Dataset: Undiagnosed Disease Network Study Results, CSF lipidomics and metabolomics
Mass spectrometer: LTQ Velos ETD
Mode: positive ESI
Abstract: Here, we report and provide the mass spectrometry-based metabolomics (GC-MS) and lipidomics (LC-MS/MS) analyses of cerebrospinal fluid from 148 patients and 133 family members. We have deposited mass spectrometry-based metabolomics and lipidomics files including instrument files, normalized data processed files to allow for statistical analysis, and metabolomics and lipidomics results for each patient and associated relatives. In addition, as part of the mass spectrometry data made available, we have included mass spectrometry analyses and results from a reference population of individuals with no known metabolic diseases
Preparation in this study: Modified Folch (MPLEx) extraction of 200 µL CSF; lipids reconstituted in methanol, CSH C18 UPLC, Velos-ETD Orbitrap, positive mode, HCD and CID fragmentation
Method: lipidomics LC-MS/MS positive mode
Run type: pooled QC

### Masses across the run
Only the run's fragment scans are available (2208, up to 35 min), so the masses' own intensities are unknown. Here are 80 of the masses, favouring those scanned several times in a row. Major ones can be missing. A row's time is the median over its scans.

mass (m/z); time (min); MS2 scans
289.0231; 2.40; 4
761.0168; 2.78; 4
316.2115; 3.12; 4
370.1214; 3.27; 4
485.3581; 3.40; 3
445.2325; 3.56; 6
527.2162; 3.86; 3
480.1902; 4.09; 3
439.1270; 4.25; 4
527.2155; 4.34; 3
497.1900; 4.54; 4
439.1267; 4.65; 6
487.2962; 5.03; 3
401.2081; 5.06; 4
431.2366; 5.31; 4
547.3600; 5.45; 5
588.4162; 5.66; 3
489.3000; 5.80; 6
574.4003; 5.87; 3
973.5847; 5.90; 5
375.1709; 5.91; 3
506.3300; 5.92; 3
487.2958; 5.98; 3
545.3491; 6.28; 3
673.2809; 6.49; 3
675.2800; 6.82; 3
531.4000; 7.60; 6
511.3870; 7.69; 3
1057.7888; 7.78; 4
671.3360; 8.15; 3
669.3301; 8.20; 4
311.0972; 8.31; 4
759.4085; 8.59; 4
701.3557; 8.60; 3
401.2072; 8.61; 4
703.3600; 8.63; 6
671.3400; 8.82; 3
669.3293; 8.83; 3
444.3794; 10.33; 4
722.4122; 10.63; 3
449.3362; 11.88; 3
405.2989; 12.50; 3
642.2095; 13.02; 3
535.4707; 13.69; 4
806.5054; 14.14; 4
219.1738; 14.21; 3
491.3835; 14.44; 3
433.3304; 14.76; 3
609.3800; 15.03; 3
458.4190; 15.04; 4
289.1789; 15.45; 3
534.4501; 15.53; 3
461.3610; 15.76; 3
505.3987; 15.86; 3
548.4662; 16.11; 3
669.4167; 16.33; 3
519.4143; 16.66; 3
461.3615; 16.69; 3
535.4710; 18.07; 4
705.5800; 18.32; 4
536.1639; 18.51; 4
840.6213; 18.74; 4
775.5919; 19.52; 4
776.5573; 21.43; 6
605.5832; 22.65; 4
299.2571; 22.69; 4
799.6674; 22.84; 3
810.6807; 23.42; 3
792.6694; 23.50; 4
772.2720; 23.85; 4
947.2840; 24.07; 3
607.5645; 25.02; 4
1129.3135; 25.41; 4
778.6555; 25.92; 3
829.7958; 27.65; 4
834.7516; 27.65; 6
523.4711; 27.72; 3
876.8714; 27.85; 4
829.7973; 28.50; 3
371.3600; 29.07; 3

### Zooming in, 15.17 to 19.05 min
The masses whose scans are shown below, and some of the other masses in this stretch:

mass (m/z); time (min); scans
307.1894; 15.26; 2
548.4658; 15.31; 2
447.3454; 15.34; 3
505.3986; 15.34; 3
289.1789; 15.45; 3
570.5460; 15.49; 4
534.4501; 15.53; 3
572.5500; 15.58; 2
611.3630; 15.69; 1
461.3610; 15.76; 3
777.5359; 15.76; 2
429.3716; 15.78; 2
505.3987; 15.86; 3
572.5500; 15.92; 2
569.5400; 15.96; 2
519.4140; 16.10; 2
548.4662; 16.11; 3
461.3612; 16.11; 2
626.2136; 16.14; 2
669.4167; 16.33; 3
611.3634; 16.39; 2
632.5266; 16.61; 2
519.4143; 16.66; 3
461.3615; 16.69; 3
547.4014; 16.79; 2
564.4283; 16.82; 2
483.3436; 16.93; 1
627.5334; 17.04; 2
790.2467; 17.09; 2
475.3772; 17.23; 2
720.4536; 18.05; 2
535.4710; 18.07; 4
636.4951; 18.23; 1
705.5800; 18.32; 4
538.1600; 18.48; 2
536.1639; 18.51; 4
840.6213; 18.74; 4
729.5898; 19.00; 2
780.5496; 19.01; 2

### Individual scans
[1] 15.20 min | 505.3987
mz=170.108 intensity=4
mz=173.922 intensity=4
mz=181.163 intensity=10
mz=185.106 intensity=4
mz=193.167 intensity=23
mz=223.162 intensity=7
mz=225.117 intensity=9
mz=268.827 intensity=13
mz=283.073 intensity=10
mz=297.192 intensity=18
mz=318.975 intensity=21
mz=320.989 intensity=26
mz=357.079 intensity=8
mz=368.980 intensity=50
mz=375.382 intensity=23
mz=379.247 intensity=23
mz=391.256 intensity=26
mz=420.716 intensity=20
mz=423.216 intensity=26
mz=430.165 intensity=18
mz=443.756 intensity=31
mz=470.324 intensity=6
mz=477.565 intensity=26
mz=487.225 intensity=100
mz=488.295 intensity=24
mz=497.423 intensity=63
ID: Ion formula probably C30H53N2O4+. A better scan would help confirm this. Some main peaks are unassigned, so the spectrum may be mixed.

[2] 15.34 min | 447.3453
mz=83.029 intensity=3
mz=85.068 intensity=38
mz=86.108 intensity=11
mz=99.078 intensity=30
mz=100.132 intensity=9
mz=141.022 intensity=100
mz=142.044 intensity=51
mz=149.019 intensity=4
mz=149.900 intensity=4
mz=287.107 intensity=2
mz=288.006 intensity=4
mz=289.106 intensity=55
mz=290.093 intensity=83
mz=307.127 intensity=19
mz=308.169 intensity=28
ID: Ion formula probably C28H47O4+. A better scan would help confirm this. Some main peaks are unassigned, so the spectrum may be mixed.

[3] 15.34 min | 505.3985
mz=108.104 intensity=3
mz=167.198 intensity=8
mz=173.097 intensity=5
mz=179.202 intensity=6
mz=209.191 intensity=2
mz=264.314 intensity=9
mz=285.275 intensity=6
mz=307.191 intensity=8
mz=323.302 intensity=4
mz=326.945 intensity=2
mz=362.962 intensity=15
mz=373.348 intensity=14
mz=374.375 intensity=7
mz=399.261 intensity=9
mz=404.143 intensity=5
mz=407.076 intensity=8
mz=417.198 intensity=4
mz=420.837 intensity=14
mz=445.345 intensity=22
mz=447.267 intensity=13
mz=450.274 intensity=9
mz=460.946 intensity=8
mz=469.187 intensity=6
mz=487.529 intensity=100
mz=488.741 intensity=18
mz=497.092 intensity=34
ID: Ion formula probably C30H53N2O4+. A better scan would help confirm this. Some main peaks are unassigned, so the spectrum may be mixed.

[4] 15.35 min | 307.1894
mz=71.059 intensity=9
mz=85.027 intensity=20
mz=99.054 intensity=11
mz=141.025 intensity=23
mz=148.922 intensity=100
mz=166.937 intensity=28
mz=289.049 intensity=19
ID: Composition C18H27O4+; not identified further. A better scan would help confirm this. Some main peaks are unassigned, so the spectrum may be mixed.

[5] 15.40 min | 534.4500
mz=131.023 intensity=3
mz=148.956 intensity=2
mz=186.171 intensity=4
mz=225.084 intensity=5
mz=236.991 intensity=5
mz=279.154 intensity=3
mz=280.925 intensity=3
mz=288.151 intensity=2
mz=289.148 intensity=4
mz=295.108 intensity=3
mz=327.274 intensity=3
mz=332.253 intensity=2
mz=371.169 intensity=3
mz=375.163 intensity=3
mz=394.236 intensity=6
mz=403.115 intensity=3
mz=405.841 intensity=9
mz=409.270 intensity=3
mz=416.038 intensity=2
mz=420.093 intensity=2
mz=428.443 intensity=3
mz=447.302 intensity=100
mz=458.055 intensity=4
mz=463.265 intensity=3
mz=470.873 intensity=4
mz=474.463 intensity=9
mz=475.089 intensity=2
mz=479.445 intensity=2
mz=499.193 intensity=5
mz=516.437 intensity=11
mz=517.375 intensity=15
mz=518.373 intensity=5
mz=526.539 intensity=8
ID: Ion formula probably C33H60NO4+. A better scan would help confirm this. Some main peaks are unassigned, so the spectrum may be mixed.

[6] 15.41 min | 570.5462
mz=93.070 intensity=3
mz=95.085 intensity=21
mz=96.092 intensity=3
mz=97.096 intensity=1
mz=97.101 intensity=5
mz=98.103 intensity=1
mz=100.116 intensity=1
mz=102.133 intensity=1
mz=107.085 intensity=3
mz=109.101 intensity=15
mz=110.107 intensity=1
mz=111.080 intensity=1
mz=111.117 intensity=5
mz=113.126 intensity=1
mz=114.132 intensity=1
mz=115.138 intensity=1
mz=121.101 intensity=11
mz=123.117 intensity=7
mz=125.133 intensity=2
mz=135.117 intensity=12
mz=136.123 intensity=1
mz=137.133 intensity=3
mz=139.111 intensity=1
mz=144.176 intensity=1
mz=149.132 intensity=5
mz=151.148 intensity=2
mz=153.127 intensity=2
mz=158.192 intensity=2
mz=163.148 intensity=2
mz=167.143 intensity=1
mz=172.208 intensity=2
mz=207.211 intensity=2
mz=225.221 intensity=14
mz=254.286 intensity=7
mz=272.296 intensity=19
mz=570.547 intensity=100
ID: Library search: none. No confident formula. Low-mass fragments fit 163.148 C12H19+, 153.127 C10H17O+, 151.148 C11H19+, 149.132 C11H17+, 137.133 C10H17+, 135.117 C10H15+, 125.133 C9H17+, 123.117 C9H15+, 121.101 C9H13+, 111.117 C8H15+, 109.101 C8H13+, 107.085 C8H11+, 97.101 C7H13+, 95.085 C7H11+, 93.070 C7H9+.

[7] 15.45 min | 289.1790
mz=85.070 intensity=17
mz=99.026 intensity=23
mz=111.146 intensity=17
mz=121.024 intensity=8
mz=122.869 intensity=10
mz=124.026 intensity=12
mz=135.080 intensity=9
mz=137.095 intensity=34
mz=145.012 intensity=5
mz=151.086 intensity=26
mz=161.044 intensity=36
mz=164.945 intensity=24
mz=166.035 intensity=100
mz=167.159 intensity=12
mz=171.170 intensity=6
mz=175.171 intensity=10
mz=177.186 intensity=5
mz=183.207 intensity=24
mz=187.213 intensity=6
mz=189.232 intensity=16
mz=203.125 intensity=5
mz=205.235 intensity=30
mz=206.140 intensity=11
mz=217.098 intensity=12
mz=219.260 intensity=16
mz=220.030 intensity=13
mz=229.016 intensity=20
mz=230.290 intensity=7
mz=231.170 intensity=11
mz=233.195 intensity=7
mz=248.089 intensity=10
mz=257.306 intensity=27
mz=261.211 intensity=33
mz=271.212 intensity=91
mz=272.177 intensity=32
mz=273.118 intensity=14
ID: Composition C18H25O3+; not identified further. A better scan would help confirm this. Some main peaks are unassigned, so the spectrum may be mixed.

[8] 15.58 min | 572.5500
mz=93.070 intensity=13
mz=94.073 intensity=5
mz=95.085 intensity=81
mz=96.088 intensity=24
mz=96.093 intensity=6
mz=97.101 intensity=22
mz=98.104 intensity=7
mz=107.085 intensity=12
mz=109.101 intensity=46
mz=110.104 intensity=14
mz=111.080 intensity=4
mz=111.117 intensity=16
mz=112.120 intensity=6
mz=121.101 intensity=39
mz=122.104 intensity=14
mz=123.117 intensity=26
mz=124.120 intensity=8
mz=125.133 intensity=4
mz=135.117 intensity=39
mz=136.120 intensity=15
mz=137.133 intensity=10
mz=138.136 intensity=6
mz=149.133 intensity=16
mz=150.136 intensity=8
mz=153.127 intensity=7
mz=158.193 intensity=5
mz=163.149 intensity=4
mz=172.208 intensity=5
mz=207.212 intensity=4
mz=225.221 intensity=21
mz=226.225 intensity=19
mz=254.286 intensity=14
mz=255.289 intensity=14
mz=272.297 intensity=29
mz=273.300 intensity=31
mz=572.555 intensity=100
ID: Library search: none. No confident formula. Low-mass fragments fit 163.149 C12H19+, 153.127 C10H17O+, 149.133 C11H17+, 137.133 C10H17+, 135.117 C10H15+, 125.133 C9H17+, 123.117 C9H15+, 121.101 C9H13+, 111.117 C8H15+, 111.080 C7H11O+, 109.101 C8H13+, 107.085 C8H11+, 97.101 C7H13+, 95.085 C7H11+, 93.070 C7H9+.

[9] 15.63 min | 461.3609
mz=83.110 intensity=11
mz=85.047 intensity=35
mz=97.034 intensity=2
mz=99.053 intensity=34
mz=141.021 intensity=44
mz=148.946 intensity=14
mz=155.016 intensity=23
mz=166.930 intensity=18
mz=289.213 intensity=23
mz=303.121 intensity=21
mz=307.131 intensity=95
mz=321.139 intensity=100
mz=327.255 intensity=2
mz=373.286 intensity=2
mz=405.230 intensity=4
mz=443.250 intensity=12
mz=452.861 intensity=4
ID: Composition C29H49O4+; not identified further. A better scan would help confirm this. Some main peaks are unassigned, so the spectrum may be mixed.

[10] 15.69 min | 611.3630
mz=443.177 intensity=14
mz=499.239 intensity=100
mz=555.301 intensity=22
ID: Ion formula probably C40H52O3P+. (p = 0.66). Likely class: Benzene and substituted derivatives.
Peak assignments:
- m/z 555.301 C36H44O3P+ (loss of C4H8)
- m/z 499.239 C32H36O3P+
- m/z 443.177 C28H28O3P+
Structure candidates for C40H51O3P [M+H]+, most likely first:
- 10% CC(C)(C)c1ccc(OP(Oc2ccc(-c3ccccc3)cc2)Oc2ccc(C(C)(C)C)cc2C(C)(C)C)c(C(C)(C)C)c1 (in silico)
- 90% not listed

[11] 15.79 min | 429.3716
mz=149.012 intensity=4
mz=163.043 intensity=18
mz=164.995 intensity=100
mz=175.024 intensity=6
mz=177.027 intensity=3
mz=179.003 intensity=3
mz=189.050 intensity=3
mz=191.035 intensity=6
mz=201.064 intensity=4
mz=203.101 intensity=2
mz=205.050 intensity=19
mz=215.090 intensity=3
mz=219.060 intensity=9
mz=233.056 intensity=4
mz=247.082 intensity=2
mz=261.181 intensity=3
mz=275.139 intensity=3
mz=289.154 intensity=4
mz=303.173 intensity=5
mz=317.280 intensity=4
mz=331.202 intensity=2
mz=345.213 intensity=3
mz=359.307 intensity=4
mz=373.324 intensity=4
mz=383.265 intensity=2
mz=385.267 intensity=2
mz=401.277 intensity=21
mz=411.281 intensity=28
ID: Composition C29H49O2+; not identified further. A better scan would help confirm this. Some main peaks are unassigned, so the spectrum may be mixed.

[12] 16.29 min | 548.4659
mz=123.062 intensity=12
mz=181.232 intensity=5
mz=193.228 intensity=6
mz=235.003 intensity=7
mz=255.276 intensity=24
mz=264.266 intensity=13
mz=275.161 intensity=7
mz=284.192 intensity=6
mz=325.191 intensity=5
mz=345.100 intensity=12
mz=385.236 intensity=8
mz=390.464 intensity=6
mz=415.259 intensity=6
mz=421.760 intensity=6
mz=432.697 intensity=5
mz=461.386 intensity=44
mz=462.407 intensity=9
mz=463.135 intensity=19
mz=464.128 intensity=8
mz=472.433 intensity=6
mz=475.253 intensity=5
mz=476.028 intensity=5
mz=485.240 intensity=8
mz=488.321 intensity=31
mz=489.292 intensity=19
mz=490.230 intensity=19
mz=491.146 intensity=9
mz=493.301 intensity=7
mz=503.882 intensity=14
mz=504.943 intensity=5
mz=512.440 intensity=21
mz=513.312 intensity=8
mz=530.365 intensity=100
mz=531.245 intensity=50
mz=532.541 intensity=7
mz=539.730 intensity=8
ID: Composition C34H62NO4+; not identified further. A better scan would help confirm this. Some main peaks are unassigned, so the spectrum may be mixed.

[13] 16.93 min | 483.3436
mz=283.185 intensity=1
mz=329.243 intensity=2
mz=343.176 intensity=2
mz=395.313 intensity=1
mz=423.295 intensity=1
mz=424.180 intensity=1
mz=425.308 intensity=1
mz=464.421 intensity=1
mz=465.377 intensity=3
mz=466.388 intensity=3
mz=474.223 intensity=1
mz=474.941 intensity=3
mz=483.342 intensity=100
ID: Composition C29H48NaO4+; not identified further. This ion alone may not settle the call.

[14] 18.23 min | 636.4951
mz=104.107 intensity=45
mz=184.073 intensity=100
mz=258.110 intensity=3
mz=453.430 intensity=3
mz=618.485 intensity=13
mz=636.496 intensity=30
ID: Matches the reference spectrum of LPC 26:0: C34H70NO7P, ion [M+H]+.
Peak assignments:
- m/z 636.496 precursor
- m/z 453.430 C29H57O3+
- m/z 184.073 C5H15NO4P+
- m/z 104.107 C5H14NO+

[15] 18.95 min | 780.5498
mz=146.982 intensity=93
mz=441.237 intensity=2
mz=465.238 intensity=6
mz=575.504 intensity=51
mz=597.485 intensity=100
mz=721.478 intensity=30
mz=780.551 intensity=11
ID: Ion C42H80NNaO8P+, likely [M+Na]+ of C42H80NO8P; structure open. (p = 0.83). Likely class: Glycerophospholipids.
Peak assignments:
- m/z 780.551 precursor
- m/z 721.478 C39H71NaO8P+ (loss of C3H9N)
- m/z 575.504 C37H67O4+
- m/z 465.238 C23H39NaO6P+
- m/z 146.982 C2H5NaO4P+

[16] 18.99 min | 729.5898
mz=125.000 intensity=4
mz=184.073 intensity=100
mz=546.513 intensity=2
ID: sphingomyelin; SM 36:2;O2; C41H81N2O6P; [M+H]+.
Peak assignments:
- m/z 184.073 C5H15NO4P+

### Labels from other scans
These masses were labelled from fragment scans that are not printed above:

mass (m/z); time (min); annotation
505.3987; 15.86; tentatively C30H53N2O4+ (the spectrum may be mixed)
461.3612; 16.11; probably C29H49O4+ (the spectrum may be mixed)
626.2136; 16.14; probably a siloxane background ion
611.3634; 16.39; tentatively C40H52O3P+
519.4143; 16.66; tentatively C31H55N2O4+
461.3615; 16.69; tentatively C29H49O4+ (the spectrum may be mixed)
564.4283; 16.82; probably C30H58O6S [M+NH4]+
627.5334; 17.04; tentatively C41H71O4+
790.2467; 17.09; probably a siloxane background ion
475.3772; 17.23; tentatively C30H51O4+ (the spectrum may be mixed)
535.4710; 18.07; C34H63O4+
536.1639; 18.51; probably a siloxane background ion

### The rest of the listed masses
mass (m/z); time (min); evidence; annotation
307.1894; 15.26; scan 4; probably C18H27O4+ (the spectrum may be mixed)
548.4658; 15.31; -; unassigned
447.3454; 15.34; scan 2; tentatively C28H47O4+ (the spectrum may be mixed)
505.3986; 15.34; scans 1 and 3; tentatively C30H53N2O4+ (the spectrum may be mixed)
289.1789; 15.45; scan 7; probably C18H25O3+ (the spectrum may be mixed)
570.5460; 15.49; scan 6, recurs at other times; unassigned (perhaps background, or a peak's tail)
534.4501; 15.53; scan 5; tentatively C33H60NO4+ (the spectrum may be mixed)
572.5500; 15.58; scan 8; unassigned
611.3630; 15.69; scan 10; tentatively C40H52O3P+
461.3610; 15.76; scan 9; probably C29H49O4+ (the spectrum may be mixed)
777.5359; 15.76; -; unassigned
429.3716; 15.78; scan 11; probably C29H49O2+ (the spectrum may be mixed)
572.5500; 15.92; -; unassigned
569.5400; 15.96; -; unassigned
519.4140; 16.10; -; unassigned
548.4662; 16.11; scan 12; probably C34H62NO4+ (the spectrum may be mixed)
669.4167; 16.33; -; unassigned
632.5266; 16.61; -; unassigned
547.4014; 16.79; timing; probably [M+H]+ of the molecule that gives 564.4283 (C30H58O6S)
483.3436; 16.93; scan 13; probably C29H48NaO4+
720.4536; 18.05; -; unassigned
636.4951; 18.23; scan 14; putatively LPC 26:0, C34H70NO7P [M+H]+
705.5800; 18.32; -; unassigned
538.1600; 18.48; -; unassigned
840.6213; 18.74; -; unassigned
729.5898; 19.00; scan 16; SM 36:2;O2, C41H81N2O6P [M+H]+
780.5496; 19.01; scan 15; probably C42H80NO8P [M+Na]+

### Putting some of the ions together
- At 16.82 min, 2 masses probably come from one molecule, C30H58O6S: 564.4283 [M+NH4]+ and 547.4014 [M+H]+.